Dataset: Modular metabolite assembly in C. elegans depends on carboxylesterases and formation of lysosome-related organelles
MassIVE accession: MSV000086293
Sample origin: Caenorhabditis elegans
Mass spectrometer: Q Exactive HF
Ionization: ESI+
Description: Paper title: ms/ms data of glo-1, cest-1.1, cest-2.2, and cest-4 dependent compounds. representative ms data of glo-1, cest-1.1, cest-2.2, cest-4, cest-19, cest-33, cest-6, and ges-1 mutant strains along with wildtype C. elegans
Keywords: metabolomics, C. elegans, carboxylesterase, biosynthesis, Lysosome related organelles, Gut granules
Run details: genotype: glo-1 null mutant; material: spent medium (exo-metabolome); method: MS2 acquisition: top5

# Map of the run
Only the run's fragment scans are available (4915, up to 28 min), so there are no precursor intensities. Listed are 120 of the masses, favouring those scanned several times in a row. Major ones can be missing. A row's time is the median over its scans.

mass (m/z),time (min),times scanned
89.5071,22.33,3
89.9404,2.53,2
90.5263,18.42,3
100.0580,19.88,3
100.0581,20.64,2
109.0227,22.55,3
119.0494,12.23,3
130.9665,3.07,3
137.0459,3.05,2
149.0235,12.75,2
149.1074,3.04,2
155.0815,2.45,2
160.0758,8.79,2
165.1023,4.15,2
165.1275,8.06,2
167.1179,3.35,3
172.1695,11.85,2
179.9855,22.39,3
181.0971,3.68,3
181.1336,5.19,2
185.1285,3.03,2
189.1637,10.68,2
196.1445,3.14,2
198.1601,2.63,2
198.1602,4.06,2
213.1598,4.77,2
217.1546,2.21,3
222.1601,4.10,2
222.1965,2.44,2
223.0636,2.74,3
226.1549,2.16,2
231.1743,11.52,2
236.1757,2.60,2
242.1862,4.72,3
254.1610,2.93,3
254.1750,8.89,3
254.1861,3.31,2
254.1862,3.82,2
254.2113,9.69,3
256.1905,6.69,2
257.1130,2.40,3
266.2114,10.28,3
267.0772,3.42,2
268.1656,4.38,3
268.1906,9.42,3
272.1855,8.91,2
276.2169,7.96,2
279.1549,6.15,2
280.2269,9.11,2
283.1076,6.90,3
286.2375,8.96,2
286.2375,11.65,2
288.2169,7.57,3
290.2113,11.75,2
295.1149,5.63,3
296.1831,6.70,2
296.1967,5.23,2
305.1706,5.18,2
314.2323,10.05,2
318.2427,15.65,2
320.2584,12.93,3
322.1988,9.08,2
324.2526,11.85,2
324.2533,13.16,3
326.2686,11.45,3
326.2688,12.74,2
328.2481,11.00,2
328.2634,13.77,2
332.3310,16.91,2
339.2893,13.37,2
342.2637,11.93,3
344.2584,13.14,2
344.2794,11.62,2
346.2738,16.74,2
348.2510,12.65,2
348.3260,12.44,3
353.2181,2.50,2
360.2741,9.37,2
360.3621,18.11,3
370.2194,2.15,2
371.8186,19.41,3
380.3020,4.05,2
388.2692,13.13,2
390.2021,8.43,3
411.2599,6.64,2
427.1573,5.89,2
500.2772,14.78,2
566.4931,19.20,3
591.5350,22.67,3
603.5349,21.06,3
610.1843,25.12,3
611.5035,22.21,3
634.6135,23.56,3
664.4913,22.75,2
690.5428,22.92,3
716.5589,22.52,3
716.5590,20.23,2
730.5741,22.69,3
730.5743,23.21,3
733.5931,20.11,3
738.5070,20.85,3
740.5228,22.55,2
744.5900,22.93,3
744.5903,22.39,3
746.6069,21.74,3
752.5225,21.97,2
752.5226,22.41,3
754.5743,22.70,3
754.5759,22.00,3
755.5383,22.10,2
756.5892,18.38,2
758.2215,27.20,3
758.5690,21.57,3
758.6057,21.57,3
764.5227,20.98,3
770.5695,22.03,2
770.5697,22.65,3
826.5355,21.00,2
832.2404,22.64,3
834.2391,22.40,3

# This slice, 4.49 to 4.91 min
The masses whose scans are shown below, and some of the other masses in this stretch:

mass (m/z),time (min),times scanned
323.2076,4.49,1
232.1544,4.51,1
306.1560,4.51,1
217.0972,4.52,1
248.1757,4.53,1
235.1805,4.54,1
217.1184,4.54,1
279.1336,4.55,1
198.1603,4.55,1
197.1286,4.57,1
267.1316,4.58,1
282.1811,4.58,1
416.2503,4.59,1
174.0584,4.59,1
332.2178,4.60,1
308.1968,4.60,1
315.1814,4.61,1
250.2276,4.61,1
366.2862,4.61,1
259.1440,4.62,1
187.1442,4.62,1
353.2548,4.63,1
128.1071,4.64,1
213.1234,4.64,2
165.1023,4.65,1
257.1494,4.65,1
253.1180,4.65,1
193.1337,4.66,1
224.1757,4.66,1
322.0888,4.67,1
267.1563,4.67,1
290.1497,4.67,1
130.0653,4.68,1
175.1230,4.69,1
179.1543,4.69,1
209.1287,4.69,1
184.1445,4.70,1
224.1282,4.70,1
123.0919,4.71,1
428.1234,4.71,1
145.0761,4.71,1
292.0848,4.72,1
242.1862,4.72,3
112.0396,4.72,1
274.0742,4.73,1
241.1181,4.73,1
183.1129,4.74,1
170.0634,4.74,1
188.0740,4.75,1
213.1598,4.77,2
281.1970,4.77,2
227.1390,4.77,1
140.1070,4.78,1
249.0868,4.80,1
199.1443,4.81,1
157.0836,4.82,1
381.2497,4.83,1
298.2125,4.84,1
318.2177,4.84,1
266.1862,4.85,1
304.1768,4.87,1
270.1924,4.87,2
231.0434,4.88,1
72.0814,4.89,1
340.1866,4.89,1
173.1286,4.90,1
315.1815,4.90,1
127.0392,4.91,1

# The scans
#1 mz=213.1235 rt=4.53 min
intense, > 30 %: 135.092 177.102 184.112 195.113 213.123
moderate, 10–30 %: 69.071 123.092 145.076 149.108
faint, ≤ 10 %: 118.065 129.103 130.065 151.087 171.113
Ion C10H17N2O3+, likely [M+H]+ of C10H16N2O3; structure open. Class: Diazines.
Fragment ions:
69.071 C5H9+
118.065 C8H8N+
123.092 C7H11N2+ (loss of C3H6O3)
129.103 C6H13N2O+ (loss of C4H4O2)
130.065 C9H8N+
135.092 C8H11N2+ (loss of C2H6O3)
145.076 C9H9N2+
149.108 C9H13N2+ (loss of CH2O2 + H2O)
151.087 C8H11N2O+ (loss of C2H6O2)
171.113 C8H15N2O2+ (loss of C2H2O)
177.102 C10H13N2O+ (loss of 2 H2O)
195.113 C10H15N2O2+ (loss of H2O)
213.123 C10H17N2O3+ precursor
Possible structures for C10H16N2O3 [M+H]+ (probability):
Cc1cnc(C)c(CC(O)C(O)CO)n1 (in silico) (8%)
4-(5,6-dimethylpyrazin-2-yl)butane-1,2,3-triol, Cc1ncc(CC(O)C(O)CO)nc1C (7%)
Cc1cnc(CC(O)C(O)CO)c(C)n1 (in silico) (4%)
not listed (81%)

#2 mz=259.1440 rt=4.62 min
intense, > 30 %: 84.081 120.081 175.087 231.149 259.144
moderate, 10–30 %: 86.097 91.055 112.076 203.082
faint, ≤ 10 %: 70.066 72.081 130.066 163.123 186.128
Ion C15H19N2O2+, likely [M+H]+ of C15H18N2O2; structure open.
Fragment ions:
70.066 C4H8N+
72.081 C4H10N+
84.081 C5H10N+
86.097 C5H12N+
91.055 C7H7+
112.076 C6H10NO+
120.081 C8H10N+
130.066 C9H8N+
163.123 C10H15N2+ (loss of C5H4O2)
175.087 C10H11N2O+ (loss of C5H8O)
186.128 C13H16N+ (loss of C2H3NO2)
203.082 C11H11N2O2+ (loss of C4H8)
231.149 C14H19N2O+ (loss of CO)
259.144 C15H19N2O2+ precursor

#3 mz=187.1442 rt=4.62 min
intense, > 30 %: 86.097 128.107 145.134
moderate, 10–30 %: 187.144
Neutral formula C9H18N2O2 ([M+H]+); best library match N-(5-acetamidopentyl)acetamide, SMILES CC(=O)NCCCCCNC(C)=O.
Fragment ions:
86.097 C5H12N+
128.107 C7H14NO+ (loss of C2H5NO)
145.134 C7H17N2O+ (loss of C2H2O)
187.144 C9H19N2O2+ precursor

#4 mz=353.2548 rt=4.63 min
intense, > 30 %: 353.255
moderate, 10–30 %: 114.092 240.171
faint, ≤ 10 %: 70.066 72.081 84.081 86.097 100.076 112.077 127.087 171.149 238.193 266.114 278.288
Best ion formula, uncertain: C18H33N4O3+.
Fragment ions:
70.066 C4H8N+
72.081 C4H10N+
84.081 C5H10N+
86.097 C5H12N+
100.076 C5H10NO+
114.092 C6H12NO+
127.087 C6H11N2O+
171.149 C9H19N2O+
238.193 C13H24N3O+
240.171 C12H22N3O2+
353.255 C18H33N4O3+ precursor

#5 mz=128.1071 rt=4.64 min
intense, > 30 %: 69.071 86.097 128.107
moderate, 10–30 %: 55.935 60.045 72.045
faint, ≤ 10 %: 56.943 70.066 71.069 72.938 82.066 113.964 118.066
Ion formula C7H14NO+; adduct and structure open. Possibly formed in the source.
Fragment ions:
60.045 C2H6NO+ (loss of C5H8)
69.071 C5H9+ (loss of C2H5NO)
70.066 C4H8N+ (loss of C3H6O)
72.045 C3H6NO+ (loss of C4H8)
82.066 C5H8N+ (loss of C2H6O)
86.097 C5H12N+ (loss of C2H2O)
128.107 C7H14NO+ precursor

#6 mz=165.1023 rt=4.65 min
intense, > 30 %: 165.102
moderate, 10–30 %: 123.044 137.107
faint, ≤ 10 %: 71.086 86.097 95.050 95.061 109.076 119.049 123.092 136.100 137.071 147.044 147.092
Ion formula C9H13N2O+; adduct and structure open.
Fragment ions:
71.086 C5H11+ (loss of C4H2N2O)
95.050 C6H7O+ (loss of C3H6N2)
95.061 C5H7N2+ (loss of C4H6O)
109.076 C6H9N2+ (loss of C3H4O)
119.049 C8H7O+ (loss of CH6N2)
123.092 C7H11N2+ (loss of C2H2O)
136.100 C8H12N2+•
137.071 C7H9N2O+ (loss of C2H4)
137.107 C8H13N2+ (loss of CO)
147.092 C9H11N2+ (loss of H2O)
165.102 C9H13N2O+ precursor

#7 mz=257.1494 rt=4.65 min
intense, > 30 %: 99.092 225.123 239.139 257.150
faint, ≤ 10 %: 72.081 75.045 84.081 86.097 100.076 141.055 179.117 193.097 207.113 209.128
Ion formula C12H21N2O4+; adduct and structure open.
Fragment ions:
72.081 C4H10N+
75.045 C3H7O2+
84.081 C5H10N+
86.097 C5H12N+
99.092 C5H11N2+
141.055 C7H9O3+
207.113 C11H15N2O2+
239.139 C12H19N2O3+ (loss of H2O)
257.150 C12H21N2O4+ precursor

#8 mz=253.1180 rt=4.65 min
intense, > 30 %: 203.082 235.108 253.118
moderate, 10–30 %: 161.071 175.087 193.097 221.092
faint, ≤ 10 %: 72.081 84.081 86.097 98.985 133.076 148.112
Ion C12H17N2O4+, likely [M+H]+ of C12H16N2O4; structure open.
Fragment ions:
84.081 C5H10N+
86.097 C5H12N+
133.076 C8H9N2+
161.071 C9H9N2O+ (loss of C3H8O3)
175.087 C10H11N2O+ (loss of C2H6O3)
193.097 C10H13N2O2+ (loss of C2H4O2)
203.082 C11H11N2O2+
221.092 C11H13N2O3+ (loss of CH4O)
253.118 C12H17N2O4+ precursor

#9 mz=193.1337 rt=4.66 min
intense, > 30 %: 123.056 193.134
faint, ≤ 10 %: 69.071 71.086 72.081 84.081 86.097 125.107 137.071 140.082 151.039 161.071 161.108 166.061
Ion C11H17N2O+, likely [M+H]+ of C11H16N2O; structure open.
Fragment ions:
69.071 C5H9+
71.086 C5H11+
72.081 C4H10N+
84.081 C5H10N+
86.097 C5H12N+
123.056 C6H7N2O+ (loss of C5H10)
125.107 C7H13N2+ (loss of C4H4O)
137.071 C7H9N2O+ (loss of C4H8)
161.108 C10H13N2+ (loss of CH4O)
193.134 C11H17N2O+ precursor

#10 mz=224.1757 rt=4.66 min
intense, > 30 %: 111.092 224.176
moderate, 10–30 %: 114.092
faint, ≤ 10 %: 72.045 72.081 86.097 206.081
Ion formula C12H22N3O+; adduct and structure open.
Fragment ions:
72.045 C3H6NO+
72.081 C4H10N+
111.092 C6H11N2+
114.092 C6H12NO+
224.176 C12H22N3O+ precursor

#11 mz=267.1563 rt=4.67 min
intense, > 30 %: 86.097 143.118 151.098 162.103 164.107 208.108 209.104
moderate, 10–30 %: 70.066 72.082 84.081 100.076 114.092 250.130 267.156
Losses from the precursor: NH3 to 250.130. Ranked ion formulas (unconfirmed): C11H19N6O2+, score 0.74. Assuming C11H19N6O2+: fragments: 250.130 C11H16N5O2+, 209.104 C9H13N4O2+, 208.108 C10H14N3O2+, 162.103 C9H12N3+, 151.098 C7H11N4+, 143.118 C7H15N2O+, 114.092 C6H12NO+, 100.076 C5H10NO+, 86.097 C5H12N+, 84.081 C5H10N+, 72.082 C4H10N+, 70.066 C4H8N+.

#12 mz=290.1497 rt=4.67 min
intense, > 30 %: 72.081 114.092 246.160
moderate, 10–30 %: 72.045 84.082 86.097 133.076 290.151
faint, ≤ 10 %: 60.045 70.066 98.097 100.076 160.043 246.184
Ion C15H20N3O3+, likely [M+H]+ of C15H19N3O3; structure open.
Fragment ions:
70.066 C4H8N+
72.045 C3H6NO+
72.081 C4H10N+
84.082 C5H10N+
86.097 C5H12N+
114.092 C6H12NO+
133.076 C8H9N2+
246.160 C14H20N3O+ (loss of CO2)
290.151 C15H20N3O3+ precursor

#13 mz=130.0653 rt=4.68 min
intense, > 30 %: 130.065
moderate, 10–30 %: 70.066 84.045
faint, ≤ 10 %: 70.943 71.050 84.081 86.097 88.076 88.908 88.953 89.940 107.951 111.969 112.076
Best ion formula, uncertain: C9H8N+.

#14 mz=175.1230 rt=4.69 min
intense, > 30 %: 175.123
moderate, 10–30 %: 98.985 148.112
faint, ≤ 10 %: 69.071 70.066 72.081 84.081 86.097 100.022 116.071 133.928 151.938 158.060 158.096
Ion C11H15N2+, likely [M+H]+ of C11H14N2; structure open.
Fragment ions:
69.071 C5H9+
70.066 C4H8N+
72.081 C4H10N+
84.081 C5H10N+ (loss of C6H5N)
86.097 C5H12N+ (loss of C6H3N)
148.112 C10H14N+ (loss of HCN)
158.096 C11H12N+ (loss of NH3)
175.123 C11H15N2+ precursor

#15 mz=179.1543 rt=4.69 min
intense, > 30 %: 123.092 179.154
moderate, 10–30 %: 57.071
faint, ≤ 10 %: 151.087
Ion formula C11H19N2+; adduct and structure open.
Fragment ions:
57.071 C4H9+
123.092 C7H11N2+ (loss of C4H8)
179.154 C11H19N2+ precursor

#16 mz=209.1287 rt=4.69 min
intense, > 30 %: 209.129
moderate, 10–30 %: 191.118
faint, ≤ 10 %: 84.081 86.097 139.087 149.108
Ion formula C11H17N2O2+; adduct and structure open.
Fragment ions:
84.081 C5H10N+
86.097 C5H12N+
139.087 C7H11N2O+ (loss of C4H6O)
149.108 C9H13N2+ (loss of C2H4O2)
191.118 C11H15N2O+ (loss of H2O)
209.129 C11H17N2O2+ precursor

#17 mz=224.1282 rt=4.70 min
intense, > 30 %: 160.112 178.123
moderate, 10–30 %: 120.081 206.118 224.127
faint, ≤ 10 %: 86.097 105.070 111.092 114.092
Ion formula C12H18NO3+; adduct and structure open.
Fragment ions:
114.092 C6H12NO+
120.081 C8H10N+
160.112 C11H14N+ (loss of CH2O2 + H2O)
178.123 C11H16NO+ (loss of CH2O2)
206.118 C12H16NO2+ (loss of H2O)
224.127 C12H18NO3+ precursor

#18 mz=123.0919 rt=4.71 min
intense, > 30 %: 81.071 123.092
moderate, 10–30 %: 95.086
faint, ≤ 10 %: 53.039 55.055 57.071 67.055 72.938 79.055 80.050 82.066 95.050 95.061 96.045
Ion formula C7H11N2+; adduct and structure open.
Fragment ions:
53.039 C4H5+ (loss of C3H6N2)
55.055 C4H7+ (loss of C3H4N2)
57.071 C4H9+ (loss of C3H2N2)
67.055 C5H7+ (loss of C2H4N2)
79.055 C6H7+ (loss of CH4N2)
80.050 C5H6N+ (loss of C2H5N)
81.071 C6H9+ (loss of CH2N2)
82.066 C5H8N+ (loss of C2H3N)
95.061 C5H7N2+ (loss of C2H4)
123.092 C7H11N2+ precursor

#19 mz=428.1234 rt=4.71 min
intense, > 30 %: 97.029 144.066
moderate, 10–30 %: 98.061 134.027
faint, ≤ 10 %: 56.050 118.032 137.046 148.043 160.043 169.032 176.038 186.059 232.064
Ion C16H22N5O7S+, likely [M+H]+ of C16H21N5O7S; structure open.
Fragment ions:
56.050 C3H6N+
97.029 C5H5O2+
98.061 C5H8NO+
118.032 C4H8NOS+
134.027 C4H8NO2S+
144.066 C6H10NO3+
160.043 C6H10NO2S+
169.032 C8H9O2S+
176.038 C6H10NO3S+
186.059 C8H12NO2S+
Possible structures for C16H21N5O7S [M+H]+ (probability):
CC(=O)NC(CCSCC1OC(n2cnc3c(O)ncnc32)C(O)C1O)C(=O)O (in silico) (22%)
not listed (78%)

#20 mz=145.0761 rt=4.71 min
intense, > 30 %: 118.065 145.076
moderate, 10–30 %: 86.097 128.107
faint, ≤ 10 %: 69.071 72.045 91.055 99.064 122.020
Best ion formula, uncertain: C9H9N2+. Possibly formed in the source.
Fragment ions:
118.065 C8H8N+ (loss of HCN)
145.076 C9H9N2+ precursor

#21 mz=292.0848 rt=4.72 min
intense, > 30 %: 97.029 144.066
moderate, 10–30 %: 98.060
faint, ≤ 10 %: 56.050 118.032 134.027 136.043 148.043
Best ion formula, uncertain: C11H18NO6S+.
Fragment ions:
56.050 C3H6N+
97.029 C5H5O2+
98.060 C5H8NO+
118.032 C4H8NOS+
134.027 C4H8NO2S+
144.066 C6H10NO3+
148.043 C5H10NO2S+

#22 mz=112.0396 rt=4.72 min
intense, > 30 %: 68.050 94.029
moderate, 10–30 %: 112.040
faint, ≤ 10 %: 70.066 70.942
Ion C5H6NO2+, likely [M+H]+ of C5H5NO2; structure open.
Fragment ions:
68.050 C4H6N+ (loss of CO2)
94.029 C5H4NO+ (loss of H2O)
112.040 C5H6NO2+ precursor
Possible structures for C5H5NO2 [M+H]+ (probability):
OC(O)=C1C=CN=C1 (in silico) (7%)
Pyrrole-2-carboxylic acid, O=C(O)c1ccc[nH]1 (5%)
6-methylidene-3H-1,3-oxazin-2-one, C=C1C=CNC(=O)O1 (3%)
2H-oxazepin-7-one, O=C1C=CC=CNO1 (3%)
not listed (82%)

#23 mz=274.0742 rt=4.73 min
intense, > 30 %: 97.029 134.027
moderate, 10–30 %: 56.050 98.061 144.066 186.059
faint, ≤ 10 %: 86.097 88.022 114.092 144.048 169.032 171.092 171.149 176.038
Ion C11H16NO5S+, likely [M+H]+ of C11H15NO5S; structure open.
Fragment ions:
56.050 C3H6N+
86.097 C5H12N+
88.022 C3H6NS+
97.029 C5H5O2+
98.061 C5H8NO+
114.092 C6H12NO+
134.027 C4H8NO2S+
144.048 C6H10NOS+
144.066 C6H10NO3+
169.032 C8H9O2S+
176.038 C6H10NO3S+ (loss of C5H6O2)
186.059 C8H12NO2S+ (loss of C3H4O3)

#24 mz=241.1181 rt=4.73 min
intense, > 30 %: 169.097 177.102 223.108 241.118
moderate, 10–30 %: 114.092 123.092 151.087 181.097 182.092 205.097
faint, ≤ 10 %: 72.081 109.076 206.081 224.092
Ion C11H17N2O4+, likely [M+H]+ of C11H16N2O4; structure open.
Fragment ions:
109.076 C6H9N2+
114.092 C6H12NO+
123.092 C7H11N2+
151.087 C8H11N2O+ (loss of C3H6O3)
169.097 C8H13N2O2+ (loss of C3H4O2)
177.102 C10H13N2O+ (loss of CH2O2 + H2O)
181.097 C9H13N2O2+ (loss of C2H4O2)
205.097 C11H13N2O2+ (loss of 2 H2O)
223.108 C11H15N2O3+ (loss of H2O)
241.118 C11H17N2O4+ precursor

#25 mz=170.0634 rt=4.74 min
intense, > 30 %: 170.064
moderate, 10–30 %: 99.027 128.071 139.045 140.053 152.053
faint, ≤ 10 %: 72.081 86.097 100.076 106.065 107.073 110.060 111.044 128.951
Ion formula C8H12NOS+; adduct and structure open.
Fragment ions:
72.081 C4H10N+ (loss of C4H2OS)
99.027 C5H7S+ (loss of C3H5NO)
100.076 C5H10NO+ (loss of C3H2S)
106.065 C7H8N+ (loss of CH4OS)
107.073 C7H9N+•
110.060 C6H8NO+ (loss of C2H4S)
139.045 C7H9NS+•
140.053 C7H10NS+ (loss of CH2O)
152.053 C8H10NS+ (loss of H2O)
170.064 C8H12NOS+ precursor

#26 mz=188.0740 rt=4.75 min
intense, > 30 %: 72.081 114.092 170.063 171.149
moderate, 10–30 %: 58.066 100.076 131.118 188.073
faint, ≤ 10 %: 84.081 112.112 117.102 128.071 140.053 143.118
Ion C8H14NO2S+, likely [M+H]+ of C8H13NO2S; structure open.
Fragment ions:
58.066 C3H8N+
72.081 C4H10N+
100.076 C5H10NO+ (loss of C3H4OS)
112.112 C7H14N+ (loss of CO2S)
114.092 C6H12NO+ (loss of C2H2OS)
128.071 C6H10NO2+ (loss of C2H4S)
140.053 C7H10NS+ (loss of CH4O2)
170.063 C8H12NOS+ (loss of H2O)
188.073 C8H14NO2S+ precursor

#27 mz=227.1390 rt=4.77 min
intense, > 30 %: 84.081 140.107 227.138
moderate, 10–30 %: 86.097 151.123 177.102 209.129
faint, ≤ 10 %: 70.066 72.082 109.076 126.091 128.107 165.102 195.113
Ion C11H19N2O3+, likely [M+H]+ of C11H18N2O3; structure open.
Fragment ions:
70.066 C4H8N+
72.082 C4H10N+
84.081 C5H10N+
86.097 C5H12N+
126.091 C7H12NO+
128.107 C7H14NO+ (loss of C4H5NO2)
140.107 C8H14NO+ (loss of C3H5NO2)
151.123 C9H15N2+ (loss of C2H4O3)
177.102 C10H13N2O+
195.113 C10H15N2O2+ (loss of CH4O)
209.129 C11H17N2O2+ (loss of H2O)
227.138 C11H19N2O3+ precursor

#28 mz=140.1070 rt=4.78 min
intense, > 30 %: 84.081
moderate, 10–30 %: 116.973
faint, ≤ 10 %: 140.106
Ion C8H14NO+, likely [M+H]+ of C8H13NO; structure open.
Fragment ions:
84.081 C5H10N+ (loss of C3H4O)
140.106 C8H14NO+ precursor

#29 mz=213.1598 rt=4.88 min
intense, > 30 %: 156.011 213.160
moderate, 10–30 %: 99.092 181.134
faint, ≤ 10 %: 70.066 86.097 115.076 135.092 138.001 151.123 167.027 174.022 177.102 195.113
Ion C11H21N2O2+, likely [M+H]+ of C11H20N2O2; structure open.

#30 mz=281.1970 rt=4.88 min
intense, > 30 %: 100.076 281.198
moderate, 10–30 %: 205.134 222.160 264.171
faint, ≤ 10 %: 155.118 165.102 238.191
Ion formula C14H25N4O2+; adduct and structure open.
Fragment ions:
100.076 C5H10NO+
165.102 C9H13N2O+
205.134 C12H17N2O+ (loss of C2H8N2O)
222.160 C12H20N3O+ (loss of C2H5NO)
281.198 C14H25N4O2+ precursor

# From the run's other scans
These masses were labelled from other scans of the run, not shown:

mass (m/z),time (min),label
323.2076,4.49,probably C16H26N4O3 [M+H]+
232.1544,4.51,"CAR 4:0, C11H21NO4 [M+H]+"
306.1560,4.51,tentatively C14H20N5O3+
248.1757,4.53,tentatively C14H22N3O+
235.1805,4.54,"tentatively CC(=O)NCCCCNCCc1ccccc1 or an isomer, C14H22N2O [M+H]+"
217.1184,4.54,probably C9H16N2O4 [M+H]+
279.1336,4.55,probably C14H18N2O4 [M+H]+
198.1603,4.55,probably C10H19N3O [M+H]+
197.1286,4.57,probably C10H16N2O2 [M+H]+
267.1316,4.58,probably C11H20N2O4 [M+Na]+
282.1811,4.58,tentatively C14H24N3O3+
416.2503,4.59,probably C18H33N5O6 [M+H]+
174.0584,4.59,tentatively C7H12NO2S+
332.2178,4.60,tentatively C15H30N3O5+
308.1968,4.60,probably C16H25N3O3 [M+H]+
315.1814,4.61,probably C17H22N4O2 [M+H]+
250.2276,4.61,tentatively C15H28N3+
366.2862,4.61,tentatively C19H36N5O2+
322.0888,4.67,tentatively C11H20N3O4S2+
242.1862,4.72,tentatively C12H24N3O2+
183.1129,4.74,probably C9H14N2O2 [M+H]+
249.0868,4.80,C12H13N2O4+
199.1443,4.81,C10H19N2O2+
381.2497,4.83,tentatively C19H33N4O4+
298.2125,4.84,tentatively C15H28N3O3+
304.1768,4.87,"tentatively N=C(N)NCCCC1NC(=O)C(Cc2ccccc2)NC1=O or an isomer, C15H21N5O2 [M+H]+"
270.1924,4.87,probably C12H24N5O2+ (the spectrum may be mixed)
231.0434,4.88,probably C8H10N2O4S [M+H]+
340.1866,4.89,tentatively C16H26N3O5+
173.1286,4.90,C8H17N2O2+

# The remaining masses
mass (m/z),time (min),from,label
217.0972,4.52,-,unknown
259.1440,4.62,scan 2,probably C15H18N2O2 [M+H]+
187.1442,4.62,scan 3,"putatively N-(5-acetamidopentyl)acetamide, C9H18N2O2 [M+H]+"
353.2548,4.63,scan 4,tentatively C18H33N4O3+
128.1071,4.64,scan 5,C7H14NO+
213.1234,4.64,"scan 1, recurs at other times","probably C10H16N2O3 [M+H]+ (perhaps background, or a peak's tail)"
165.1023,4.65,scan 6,C9H13N2O+
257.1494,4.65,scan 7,C12H21N2O4+
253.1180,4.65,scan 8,probably C12H16N2O4 [M+H]+
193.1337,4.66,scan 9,probably C11H16N2O [M+H]+
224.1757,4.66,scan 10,C12H22N3O+
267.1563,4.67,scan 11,unknown
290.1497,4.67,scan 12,probably C15H19N3O3 [M+H]+
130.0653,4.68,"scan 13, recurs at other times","tentatively C9H8N+ (perhaps background, or a peak's tail)"
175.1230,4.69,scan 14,probably C11H14N2 [M+H]+
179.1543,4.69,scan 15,C11H19N2+
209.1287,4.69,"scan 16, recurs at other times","C11H17N2O2+ (perhaps background, or a peak's tail)"
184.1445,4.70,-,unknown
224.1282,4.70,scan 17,C12H18NO3+
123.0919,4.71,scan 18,C7H11N2+
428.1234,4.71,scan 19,probably C16H21N5O7S [M+H]+
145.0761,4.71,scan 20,tentatively C9H9N2+
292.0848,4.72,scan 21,tentatively C11H18NO6S+
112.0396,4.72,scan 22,probably C5H5NO2 [M+H]+
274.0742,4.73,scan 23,probably C11H15NO5S [M+H]+
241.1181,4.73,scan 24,probably C11H16N2O4 [M+H]+
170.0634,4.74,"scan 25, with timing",probably [M+H-H2O]+ of the molecule that gives 188.0740 (C8H13NO2S)
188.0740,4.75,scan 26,probably C8H13NO2S [M+H]+
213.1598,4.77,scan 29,probably C11H20N2O2 [M+H]+
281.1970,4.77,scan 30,C14H25N4O2+
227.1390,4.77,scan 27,probably C11H18N2O3 [M+H]+
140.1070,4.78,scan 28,probably C8H13NO [M+H]+
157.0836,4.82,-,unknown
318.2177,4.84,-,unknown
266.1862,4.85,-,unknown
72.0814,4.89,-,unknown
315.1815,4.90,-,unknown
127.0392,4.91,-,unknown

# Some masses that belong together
- At 4.75 min, 2 masses probably come from one molecule, C8H13NO2S: 188.0740 [M+H]+ and 170.0634 [M+H-H2O]+.